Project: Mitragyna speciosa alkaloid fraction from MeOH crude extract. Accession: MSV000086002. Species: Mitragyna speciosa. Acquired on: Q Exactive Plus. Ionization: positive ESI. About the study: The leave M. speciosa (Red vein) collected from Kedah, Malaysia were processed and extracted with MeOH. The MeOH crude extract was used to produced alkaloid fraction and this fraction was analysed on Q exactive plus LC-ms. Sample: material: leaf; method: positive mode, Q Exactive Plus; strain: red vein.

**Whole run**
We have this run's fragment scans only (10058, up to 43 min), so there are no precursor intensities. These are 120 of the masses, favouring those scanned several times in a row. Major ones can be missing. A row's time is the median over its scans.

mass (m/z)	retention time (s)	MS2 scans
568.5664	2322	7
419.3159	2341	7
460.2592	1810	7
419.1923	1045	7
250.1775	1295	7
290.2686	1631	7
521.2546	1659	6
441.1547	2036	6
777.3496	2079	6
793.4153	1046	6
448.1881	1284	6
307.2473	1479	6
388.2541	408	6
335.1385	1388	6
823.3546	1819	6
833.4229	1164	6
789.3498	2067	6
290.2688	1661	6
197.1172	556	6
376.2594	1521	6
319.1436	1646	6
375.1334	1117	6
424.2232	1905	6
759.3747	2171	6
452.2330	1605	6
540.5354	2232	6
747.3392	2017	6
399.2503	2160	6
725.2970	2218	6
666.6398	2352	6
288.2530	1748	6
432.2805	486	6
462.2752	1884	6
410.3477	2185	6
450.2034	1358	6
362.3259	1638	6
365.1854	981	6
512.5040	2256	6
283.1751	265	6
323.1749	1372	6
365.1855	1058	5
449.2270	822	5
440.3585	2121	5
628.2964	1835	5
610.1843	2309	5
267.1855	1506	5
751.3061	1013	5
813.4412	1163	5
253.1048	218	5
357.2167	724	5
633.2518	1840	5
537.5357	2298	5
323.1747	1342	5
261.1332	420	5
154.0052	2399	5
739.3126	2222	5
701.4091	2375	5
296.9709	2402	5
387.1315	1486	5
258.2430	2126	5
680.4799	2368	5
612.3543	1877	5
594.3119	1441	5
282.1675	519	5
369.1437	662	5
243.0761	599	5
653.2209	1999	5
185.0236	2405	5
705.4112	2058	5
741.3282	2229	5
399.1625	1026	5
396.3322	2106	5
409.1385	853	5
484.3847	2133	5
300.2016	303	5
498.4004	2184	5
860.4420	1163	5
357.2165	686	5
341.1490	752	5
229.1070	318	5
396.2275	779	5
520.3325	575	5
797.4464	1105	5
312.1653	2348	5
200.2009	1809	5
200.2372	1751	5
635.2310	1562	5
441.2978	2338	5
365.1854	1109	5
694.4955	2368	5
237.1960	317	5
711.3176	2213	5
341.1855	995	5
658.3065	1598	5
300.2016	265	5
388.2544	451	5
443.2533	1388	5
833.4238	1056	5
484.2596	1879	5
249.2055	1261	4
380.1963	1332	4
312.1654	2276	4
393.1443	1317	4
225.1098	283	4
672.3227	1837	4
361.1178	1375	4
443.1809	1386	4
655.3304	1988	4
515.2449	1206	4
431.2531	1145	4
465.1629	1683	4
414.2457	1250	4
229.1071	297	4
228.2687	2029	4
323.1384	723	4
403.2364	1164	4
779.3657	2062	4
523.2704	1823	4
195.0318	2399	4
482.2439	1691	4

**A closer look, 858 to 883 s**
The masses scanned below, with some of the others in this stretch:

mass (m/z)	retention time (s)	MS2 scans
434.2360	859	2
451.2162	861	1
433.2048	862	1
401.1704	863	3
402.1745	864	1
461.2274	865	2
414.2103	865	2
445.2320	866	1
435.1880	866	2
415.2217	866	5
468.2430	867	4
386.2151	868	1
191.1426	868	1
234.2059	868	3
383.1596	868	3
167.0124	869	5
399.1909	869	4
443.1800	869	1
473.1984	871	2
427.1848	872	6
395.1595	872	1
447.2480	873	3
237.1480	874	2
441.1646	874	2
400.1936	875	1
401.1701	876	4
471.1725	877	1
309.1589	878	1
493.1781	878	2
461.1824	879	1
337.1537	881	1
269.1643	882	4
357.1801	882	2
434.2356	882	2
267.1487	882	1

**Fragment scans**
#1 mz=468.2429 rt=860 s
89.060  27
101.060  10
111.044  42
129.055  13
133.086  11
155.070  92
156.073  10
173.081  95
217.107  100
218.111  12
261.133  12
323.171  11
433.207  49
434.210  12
C20H38NO11+; most likely C20H34O11 as [M+NH4]+. No structure assigned. Likely class: Carboxylic acids and derivatives.
Assigned peaks:
  89.060 C4H9O2+
  101.060 C5H9O2+
  111.044 C6H7O2+
  129.055 C6H9O3+
  133.086 C6H13O3+
  155.070 C8H11O3+
  173.081 C8H13O4+
  217.107 C10H17O5+
  261.133 C12H21O6+
  323.171 C14H27O8+
  433.207 C20H33O10+ (loss of H2O + NH3)
Chance of each structure for C20H34O11 [M+NH4]+:
  O=C(O)CCCCC(=O)OCCOCCOCCOCCOC(=O)CCCCC(=O)O (0.07)
  O=C(CCCCC(=O)OCCOCCOC(=O)CCCCC(=O)OCCO)OCCO (in silico) (0.05)
  not listed (0.88)

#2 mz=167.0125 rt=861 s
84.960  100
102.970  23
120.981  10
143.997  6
Likely inorganic or metal-containing ion.

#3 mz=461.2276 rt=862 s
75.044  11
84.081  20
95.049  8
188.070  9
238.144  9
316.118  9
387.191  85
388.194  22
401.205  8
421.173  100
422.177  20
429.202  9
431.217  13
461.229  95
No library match. No formula scored well. Mass differences fit CH2O to 431.217. Fragments with one fitting formula: 95.049 C6H7O+, 84.081 C5H10N+, 75.044 C3H7O2+. Commonly read as 84.081 (lysine or pipecolate immonium), though other structures fit.

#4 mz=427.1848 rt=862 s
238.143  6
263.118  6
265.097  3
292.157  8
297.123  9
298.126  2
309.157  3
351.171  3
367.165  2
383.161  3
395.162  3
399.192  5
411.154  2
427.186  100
C23H27N2O6+; most likely C23H26N2O6 as [M+H]+. No structure assigned.
Assigned peaks:
  238.143 C13H20NO3+
  263.118 C17H15N2O+
  265.097 C16H13N2O2+
  292.157 C19H20N2O+•
  297.123 C17H17N2O3+
  309.157 C16H23NO5+•
  351.171 C21H23N2O3+ (loss of C2H4O3)
  367.165 C21H23N2O4+ (loss of C2H4O2)
  383.161 C21H23N2O5+ (loss of C2H4O)
  395.162 C22H23N2O5+ (loss of CH4O)
  399.192 C22H27N2O5+ (loss of CO)
  411.154 C22H23N2O6+ (loss of CH4)
  427.186 precursor

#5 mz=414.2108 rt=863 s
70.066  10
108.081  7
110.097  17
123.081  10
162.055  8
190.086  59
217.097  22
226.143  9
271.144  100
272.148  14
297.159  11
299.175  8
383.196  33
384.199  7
C23H29N2O5+; most likely C23H28N2O5 as [M+H]+. No structure assigned. The selected precursor is its M+1 isotope peak.

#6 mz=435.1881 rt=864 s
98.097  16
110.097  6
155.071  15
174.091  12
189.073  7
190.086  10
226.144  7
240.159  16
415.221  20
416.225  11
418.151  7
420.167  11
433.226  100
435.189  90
Composition C23H28N2NaO5+; not identified further. Another ion of the same compound would help confirm this.

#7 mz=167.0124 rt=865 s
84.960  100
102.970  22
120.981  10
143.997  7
Likely inorganic or metal-containing ion.

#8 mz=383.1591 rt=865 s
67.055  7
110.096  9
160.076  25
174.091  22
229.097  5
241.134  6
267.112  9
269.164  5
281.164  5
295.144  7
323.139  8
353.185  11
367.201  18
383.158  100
C21H23N2O5+; most likely C21H22N2O5 as [M+H]+. No structure assigned. This scan alone may not settle the call.
Assigned peaks:
  67.055 C5H7+
  110.096 C7H12N+
  160.076 C10H10NO+
  174.091 C11H12NO+
  229.097 C13H13N2O2+
  241.134 C15H17N2O+
  267.112 C16H15N2O2+
  269.164 C17H21N2O+
  281.164 C18H21N2O+
  295.144 C18H19N2O2+ (loss of C3H4O3)
  323.139 C19H19N2O3+ (loss of C2H4O2)
  383.158 precursor

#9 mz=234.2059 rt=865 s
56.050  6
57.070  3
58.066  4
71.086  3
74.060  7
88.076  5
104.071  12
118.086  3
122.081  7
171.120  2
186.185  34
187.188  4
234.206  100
[M+H]+ of C12H27NO3; best candidate, uncertain: N,N-bis(2-hydroxyethyl)octan-1-amine oxide, CCCCCCCC[N+]([O-])(CCO)CCO.
Assigned peaks:
  56.050 C3H6N+
  57.070 C4H9+
  58.066 C3H8N+
  71.086 C5H11+
  74.060 C3H8NO+
  88.076 C4H10NO+
  104.071 C4H10NO2+
  118.086 C5H12NO2+
  122.081 C4H12NO3+
  186.185 C11H24NO+ (loss of CH4O2)
  234.206 precursor
Chance of each structure for C12H27NO3 [M+H]+:
  N,N-bis(2-hydroxyethyl)octan-1-amine oxide, CCCCCCCC[N+]([O-])(CCO)CCO (0.51)
  CCCCC(CC)C[N+]([O-])(CCO)CCO (in silico) (0.03)
  not listed (0.46)

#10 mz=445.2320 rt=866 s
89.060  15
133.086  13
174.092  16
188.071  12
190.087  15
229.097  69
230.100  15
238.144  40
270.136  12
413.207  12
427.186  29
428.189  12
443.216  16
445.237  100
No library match. No formula scored well. Mass differences fit CH4O to 413.207. Fragments with one fitting formula: 89.060 C4H9O2+. Commonly read as 89.060 (polyethylene glycol unit), though other structures fit.

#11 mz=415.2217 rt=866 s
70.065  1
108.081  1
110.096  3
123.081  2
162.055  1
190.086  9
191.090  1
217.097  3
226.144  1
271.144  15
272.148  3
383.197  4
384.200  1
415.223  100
[M+H]+ of C23H30N2O5; a weak lead is CCC1CN2CCC3(C(=O)Nc4cccc(OC)c43)C2CC1C(=COC)C(=O)OC or something close to it.
Assigned peaks:
  70.065 C4H8N+
  108.081 C7H10N+
  110.096 C7H12N+
  123.081 C8H11O+
  162.055 C9H8NO2+
  190.086 C11H12NO2+
  217.097 C12H13N2O2+
  226.144 C12H20NO3+
  271.144 C16H19N2O2+
  383.197 C22H27N2O4+ (loss of CH4O)
  415.223 precursor

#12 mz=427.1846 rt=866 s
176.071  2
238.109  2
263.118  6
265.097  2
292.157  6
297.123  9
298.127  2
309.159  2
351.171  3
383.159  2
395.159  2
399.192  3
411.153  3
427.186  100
C23H27N2O6+; most likely C23H26N2O6 as [M+H]+. No structure assigned.
Assigned peaks:
  176.071 C10H10NO2+
  238.109 C15H14N2O+•
  263.118 C17H15N2O+
  265.097 C16H13N2O2+
  292.157 C19H20N2O+•
  297.123 C17H17N2O3+
  309.159 C19H21N2O2+
  351.171 C21H23N2O3+ (loss of C2H4O3)
  383.159 C21H23N2O5+ (loss of C2H4O)
  395.159 C22H23N2O5+ (loss of CH4O)
  399.192 C22H27N2O5+ (loss of CO)
  411.153 C22H23N2O6+ (loss of CH4)
  427.186 precursor

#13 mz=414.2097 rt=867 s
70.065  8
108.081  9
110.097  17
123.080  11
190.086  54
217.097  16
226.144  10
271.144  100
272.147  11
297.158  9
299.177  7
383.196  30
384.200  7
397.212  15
C23H29N2O5+; most likely C23H28N2O5 as [M+H]+. No structure assigned. The selected precursor is its M+1 isotope peak.

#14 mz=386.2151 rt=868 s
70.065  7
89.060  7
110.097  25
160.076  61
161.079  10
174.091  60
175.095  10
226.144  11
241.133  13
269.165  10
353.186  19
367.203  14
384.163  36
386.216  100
Composition C22H29N2O4+; not identified further. The selected precursor is its M+1 isotope peak.

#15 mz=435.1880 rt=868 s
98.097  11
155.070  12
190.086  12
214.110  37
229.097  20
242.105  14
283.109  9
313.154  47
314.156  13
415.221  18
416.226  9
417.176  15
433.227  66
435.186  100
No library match. No formula scored well. Mass differences fit H2O to 417.176. Fragments with one fitting formula: 98.097 C6H12N+.

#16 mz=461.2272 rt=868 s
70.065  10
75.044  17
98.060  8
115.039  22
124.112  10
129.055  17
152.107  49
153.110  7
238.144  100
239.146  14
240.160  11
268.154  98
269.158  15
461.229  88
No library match. No formula scored well. Fragments with one fitting formula: 124.112 C8H14N+, 115.039 C5H7O3+, 98.060 C5H8NO+, 75.044 C3H7O2+, 70.065 C4H8N+.

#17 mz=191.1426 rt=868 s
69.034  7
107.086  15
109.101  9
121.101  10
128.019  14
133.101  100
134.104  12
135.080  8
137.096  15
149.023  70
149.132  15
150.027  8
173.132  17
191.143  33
Composition C13H19O+; not identified further.
Assigned peaks:
  69.034 C4H5O+
  107.086 C8H11+ (loss of C5H8O)
  109.101 C8H13+ (loss of C5H6O)
  121.101 C9H13+ (loss of C4H6O)
  133.101 C10H13+ (loss of C3H6O)
  135.080 C9H11O+ (loss of C4H8)
  137.096 C9H13O+ (loss of C4H6)
  149.132 C11H17+ (loss of C2H2O)
  173.132 C13H17+ (loss of H2O)
  191.143 precursor

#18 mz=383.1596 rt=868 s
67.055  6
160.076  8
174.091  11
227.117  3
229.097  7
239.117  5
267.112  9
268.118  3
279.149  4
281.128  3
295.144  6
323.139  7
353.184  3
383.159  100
C21H23N2O5+; most likely C21H22N2O5 as [M+H]+. No structure assigned. This scan alone may not settle the call.
Assigned peaks:
  67.055 C5H7+
  160.076 C10H10NO+
  174.091 C11H12NO+
  227.117 C11H17NO4+•
  229.097 C13H13N2O2+
  239.117 C15H15N2O+
  267.112 C16H15N2O2+
  279.149 C18H19N2O+
  281.128 C17H17N2O2+
  295.144 C18H19N2O2+ (loss of C3H4O3)
  323.139 C19H19N2O3+ (loss of C2H4O2)
  383.159 precursor

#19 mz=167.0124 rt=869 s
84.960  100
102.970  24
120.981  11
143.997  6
Likely inorganic or metal-containing ion.

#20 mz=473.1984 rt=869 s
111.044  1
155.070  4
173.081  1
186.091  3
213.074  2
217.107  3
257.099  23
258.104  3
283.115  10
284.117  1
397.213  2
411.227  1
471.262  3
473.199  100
Appears at about the same time as scan 1, and together they fit one molecule, C20H34O11, as [M+NH4]+ there and [M+Na]+ here. That would make the ion C20H34NaO11+.
Assigned peaks:
  111.044 C6H7O2+
  155.070 C8H11O3+
  173.081 C8H13O4+
  213.074 C8H14NaO5+
  217.107 C10H17O5+
  257.099 C10H18NaO6+
  283.115 C12H20NaO6+
  473.199 precursor

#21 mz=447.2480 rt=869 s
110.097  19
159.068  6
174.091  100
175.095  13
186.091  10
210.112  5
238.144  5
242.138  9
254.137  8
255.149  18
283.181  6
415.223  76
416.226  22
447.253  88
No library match. No formula scored well. Mass differences fit CH4O to 415.223. Fragments with one fitting formula: 110.097 C7H12N+.

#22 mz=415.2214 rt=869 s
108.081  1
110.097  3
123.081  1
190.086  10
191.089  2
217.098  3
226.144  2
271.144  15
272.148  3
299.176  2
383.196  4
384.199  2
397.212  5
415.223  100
[M+H]+ of C23H30N2O5; a weak lead is CCC1CN2CCC3(C(=O)Nc4cccc(OC)c43)C2CC1C(=COC)C(=O)OC or something close to it.
Assigned peaks:
  108.081 C7H10N+
  110.097 C7H12N+
  123.081 C8H11O+
  190.086 C11H12NO2+
  217.098 C12H13N2O2+
  226.144 C12H20NO3+
  271.144 C16H19N2O2+
  299.176 C18H23N2O2+
  383.196 C22H27N2O4+ (loss of CH4O)
  397.212 C23H29N2O4+ (loss of H2O)
  415.223 precursor

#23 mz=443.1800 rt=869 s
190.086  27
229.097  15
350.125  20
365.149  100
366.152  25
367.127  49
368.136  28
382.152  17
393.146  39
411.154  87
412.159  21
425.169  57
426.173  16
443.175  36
C23H27N2O7+; most likely C23H26N2O7 as [M+H]+. No structure assigned.
Assigned peaks:
  190.086 C11H12NO2+
  229.097 C13H13N2O2+
  350.125 C17H20NO7+ (loss of C6H7N)
  365.149 C21H21N2O4+ (loss of C2H6O3)
  367.127 C20H19N2O5+ (loss of C3H8O2)
  368.136 C20H20N2O5+•
  382.152 C21H22N2O5+•
  393.146 C22H21N2O5+
  411.154 C22H23N2O6+ (loss of CH4O)
  425.169 C23H25N2O6+ (loss of H2O)

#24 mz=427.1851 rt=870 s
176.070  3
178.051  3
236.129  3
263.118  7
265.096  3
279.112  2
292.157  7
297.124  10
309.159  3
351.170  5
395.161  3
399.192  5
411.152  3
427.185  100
C23H27N2O6+; most likely C23H26N2O6 as [M+H]+. No structure assigned.
Assigned peaks:
  176.070 C10H10NO2+
  178.051 C9H8NO3+
  236.129 C13H18NO3+
  263.118 C17H15N2O+
  265.096 C16H13N2O2+
  279.112 C17H15N2O2+
  292.157 C19H20N2O+•
  297.124 C17H17N2O3+
  309.159 C19H21N2O2+
  351.170 C21H23N2O3+ (loss of C2H4O3)
  395.161 C22H23N2O5+ (loss of CH4O)
  399.192 C22H27N2O5+ (loss of CO)
  427.185 precursor

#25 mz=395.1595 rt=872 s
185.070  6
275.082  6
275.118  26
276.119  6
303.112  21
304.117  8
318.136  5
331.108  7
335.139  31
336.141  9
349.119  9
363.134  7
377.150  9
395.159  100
Composition C22H23N2O5+; not identified further.
Assigned peaks:
  185.070 C11H9N2O+
  275.082 C17H11N2O2+
  275.118 C18H15N2O+
  303.112 C19H15N2O2+ (loss of C3H8O3)
  331.108 C20H15N2O3+
  335.139 C20H19N2O3+ (loss of C2H4O2)
  349.119 C20H17N2O4+ (loss of C2H6O)
  363.134 C21H19N2O4+ (loss of CH4O)
  377.150 C22H21N2O4+ (loss of H2O)
  395.159 precursor

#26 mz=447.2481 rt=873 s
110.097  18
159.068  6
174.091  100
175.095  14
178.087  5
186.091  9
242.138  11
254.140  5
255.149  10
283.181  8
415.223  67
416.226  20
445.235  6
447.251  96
C24H35N2O6+; most likely C24H34N2O6 as [M+H]+. No structure assigned.
Assigned peaks:
  110.097 C7H12N+
  174.091 C11H12NO+
  178.087 C10H12NO2+
  186.091 C12H12NO+
  242.138 C12H20NO4+
  254.140 C13H20NO4+
  255.149 C16H19N2O+
  283.181 C18H23N2O+
  415.223 C23H31N2O5+ (loss of CH4O)
  447.251 precursor

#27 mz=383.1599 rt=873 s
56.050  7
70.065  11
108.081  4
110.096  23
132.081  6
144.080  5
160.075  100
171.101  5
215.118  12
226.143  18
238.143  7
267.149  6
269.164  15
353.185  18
C21H23N2O5+; most likely C21H22N2O5 as [M+H]+. No structure assigned.
Assigned peaks:
  56.050 C3H6N+
  70.065 C4H8N+
  108.081 C7H10N+
  110.096 C7H12N+
  132.081 C9H10N+
  144.080 C10H10N+
  160.075 C10H10NO+
  171.101 C9H15O3+
  215.118 C13H15N2O+
  267.149 C17H19N2O+
  269.164 C17H21N2O+

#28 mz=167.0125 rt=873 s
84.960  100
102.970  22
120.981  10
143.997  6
Likely inorganic or metal-containing ion.

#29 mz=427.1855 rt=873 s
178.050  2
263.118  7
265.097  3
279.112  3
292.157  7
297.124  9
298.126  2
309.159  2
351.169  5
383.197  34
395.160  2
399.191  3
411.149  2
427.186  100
C23H27N2O6+; most likely C23H26N2O6 as [M+H]+. No structure assigned.
Assigned peaks:
  178.050 C9H8NO3+
  263.118 C17H15N2O+
  265.097 C16H13N2O2+
  279.112 C17H15N2O2+
  292.157 C19H20N2O+•
  297.124 C17H17N2O3+
  309.159 C19H21N2O2+
  351.169 C21H23N2O3+ (loss of C2H4O3)
  383.197 C22H27N2O4+ (loss of CO2)
  395.160 C22H23N2O5+ (loss of CH4O)
  399.191 C22H27N2O5+ (loss of CO)
  427.186 precursor

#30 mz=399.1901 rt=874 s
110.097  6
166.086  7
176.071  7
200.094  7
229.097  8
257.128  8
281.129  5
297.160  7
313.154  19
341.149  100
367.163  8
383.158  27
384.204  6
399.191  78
C22H27N2O5+; most likely C22H26N2O5 as [M+H]+. No structure assigned. This scan alone may not settle the call.
Assigned peaks:
  110.097 C7H12N+
  166.086 C9H12NO2+
  176.071 C10H10NO2+
  229.097 C13H13N2O2+
  257.128 C15H17N2O2+
  281.129 C17H17N2O2+
  297.160 C18H21N2O2+
  313.154 C18H21N2O3+ (loss of C4H6O2)
  341.149 C19H21N2O4+ (loss of C3H6O)
  399.191 precursor

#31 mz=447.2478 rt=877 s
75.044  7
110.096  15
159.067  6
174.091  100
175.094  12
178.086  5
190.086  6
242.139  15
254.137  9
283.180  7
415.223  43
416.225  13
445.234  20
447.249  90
C24H35N2O6+; most likely C24H34N2O6 as [M+H]+. No structure assigned.
Assigned peaks:
  75.044 C3H7O2+
  110.096 C7H12N+
  174.091 C11H12NO+
  178.086 C10H12NO2+
  190.086 C11H12NO2+
  242.139 C12H20NO4+
  283.180 C18H23N2O+
  415.223 C23H31N2O5+ (loss of CH4O)
  447.249 precursor

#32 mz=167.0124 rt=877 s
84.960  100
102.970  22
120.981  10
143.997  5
Likely inorganic or metal-containing ion.

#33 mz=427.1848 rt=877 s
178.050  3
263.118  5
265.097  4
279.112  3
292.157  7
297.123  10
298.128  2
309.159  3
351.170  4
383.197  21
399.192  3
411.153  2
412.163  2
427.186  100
C23H27N2O6+; most likely C23H26N2O6 as [M+H]+. No structure assigned.
Assigned peaks:
  178.050 C9H8NO3+
  263.118 C17H15N2O+
  265.097 C16H13N2O2+
  279.112 C17H15N2O2+
  292.157 C19H20N2O+•
  297.123 C17H17N2O3+
  309.159 C19H21N2O2+
  351.170 C21H23N2O3+ (loss of C2H4O3)
  383.197 C22H27N2O4+ (loss of CO2)
  399.192 C22H27N2O5+ (loss of CO)
  411.153 C22H23N2O6+ (loss of CH4)
  412.163 C22H24N2O6+•
  427.186 precursor

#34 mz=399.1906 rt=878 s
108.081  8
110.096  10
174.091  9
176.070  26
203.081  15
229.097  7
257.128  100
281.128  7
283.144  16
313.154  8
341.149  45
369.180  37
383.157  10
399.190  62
C22H27N2O5+; most likely C22H26N2O5 as [M+H]+. No structure assigned.
Assigned peaks:
  108.081 C7H10N+
  110.096 C7H12N+
  174.091 C11H12NO+
  176.070 C10H10NO2+
  203.081 C11H11N2O2+
  229.097 C13H13N2O2+
  257.128 C15H17N2O2+
  281.128 C17H17N2O2+
  283.144 C17H19N2O2+
  313.154 C18H21N2O3+ (loss of C4H6O2)
  341.149 C19H21N2O4+ (loss of C3H6O)
  369.180 C21H25N2O4+ (loss of CH2O)
  399.190 precursor

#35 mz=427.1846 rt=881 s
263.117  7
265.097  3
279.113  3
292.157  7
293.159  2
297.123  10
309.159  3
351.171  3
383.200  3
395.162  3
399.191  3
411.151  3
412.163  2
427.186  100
C23H27N2O6+; most likely C23H26N2O6 as [M+H]+. No structure assigned.
Assigned peaks:
  263.117 C17H15N2O+
  265.097 C16H13N2O2+
  279.113 C17H15N2O2+
  292.157 C19H20N2O+•
  297.123 C17H17N2O3+
  309.159 C19H21N2O2+
  351.171 C21H23N2O3+ (loss of C2H4O3)
  395.162 C22H23N2O5+ (loss of CH4O)
  399.191 C22H27N2O5+ (loss of CO)
  412.163 C22H24N2O6+•
  427.186 precursor

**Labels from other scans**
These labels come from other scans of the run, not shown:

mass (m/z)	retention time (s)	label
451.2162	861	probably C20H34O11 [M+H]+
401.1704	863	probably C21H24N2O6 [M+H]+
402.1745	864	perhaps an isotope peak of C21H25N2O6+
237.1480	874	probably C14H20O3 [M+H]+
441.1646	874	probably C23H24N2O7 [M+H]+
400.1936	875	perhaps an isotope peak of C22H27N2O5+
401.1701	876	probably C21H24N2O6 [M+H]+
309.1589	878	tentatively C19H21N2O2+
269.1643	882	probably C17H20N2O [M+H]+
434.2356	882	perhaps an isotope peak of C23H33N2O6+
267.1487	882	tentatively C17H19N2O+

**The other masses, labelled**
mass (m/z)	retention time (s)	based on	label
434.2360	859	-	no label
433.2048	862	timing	probably [M+H-H2O]+ of the molecule that gives 468.2430 (C20H34O11), in a PEG-type series, so probably a contaminant
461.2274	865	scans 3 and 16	no label
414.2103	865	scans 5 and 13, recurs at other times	perhaps an isotope peak of C23H29N2O5+ (perhaps background, or a peak's tail)
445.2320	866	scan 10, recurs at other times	no label (perhaps background, or a peak's tail)
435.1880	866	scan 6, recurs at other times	probably C23H28N2NaO5+ (perhaps background, or a peak's tail)
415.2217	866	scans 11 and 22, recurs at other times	tentatively CCC1CN2CCC3(C(=O)Nc4cccc(OC)c43)C2CC1C(=COC)C(=O)OC or an isomer, C23H30N2O5 [M+H]+ (perhaps background, or a peak's tail)
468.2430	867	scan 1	probably C20H34O11 [M+NH4]+, in a PEG-type series, so probably a contaminant
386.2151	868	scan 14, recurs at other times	perhaps an isotope peak of C22H29N2O4+ (perhaps background, or a peak's tail)
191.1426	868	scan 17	C13H19O+
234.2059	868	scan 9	tentatively N,N-bis(2-hydroxyethyl)octan-1-amine oxide, C12H27NO3 [M+H]+, usually a lab contaminant
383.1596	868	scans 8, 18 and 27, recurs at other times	probably C21H22N2O5 [M+H]+ (perhaps background, or a peak's tail)
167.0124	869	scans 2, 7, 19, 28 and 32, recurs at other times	probably an inorganic or metal-containing ion (perhaps background, or a peak's tail)
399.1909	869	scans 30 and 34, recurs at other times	probably C22H26N2O5 [M+H]+ (perhaps background, or a peak's tail)
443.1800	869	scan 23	probably C23H26N2O7 [M+H]+
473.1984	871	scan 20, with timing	probably [M+Na]+ of the molecule that gives 468.2430 (C20H34O11), in a PEG-type series, so probably a contaminant
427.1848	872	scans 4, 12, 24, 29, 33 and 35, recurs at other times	probably C23H26N2O6 [M+H]+ (perhaps background, or a peak's tail)
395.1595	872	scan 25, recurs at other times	C22H23N2O5+ (perhaps background, or a peak's tail)
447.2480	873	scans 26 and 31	probably C24H34N2O6 [M+H]+
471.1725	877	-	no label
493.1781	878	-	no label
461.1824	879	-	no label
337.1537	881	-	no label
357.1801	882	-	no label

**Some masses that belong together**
- At 867 s, 3 masses probably come from one molecule, C20H34O11, in a PEG-type series, so probably a contaminant: 468.2430 [M+NH4]+, 473.1984 [M+Na]+ and 433.2048 [M+H-H2O]+.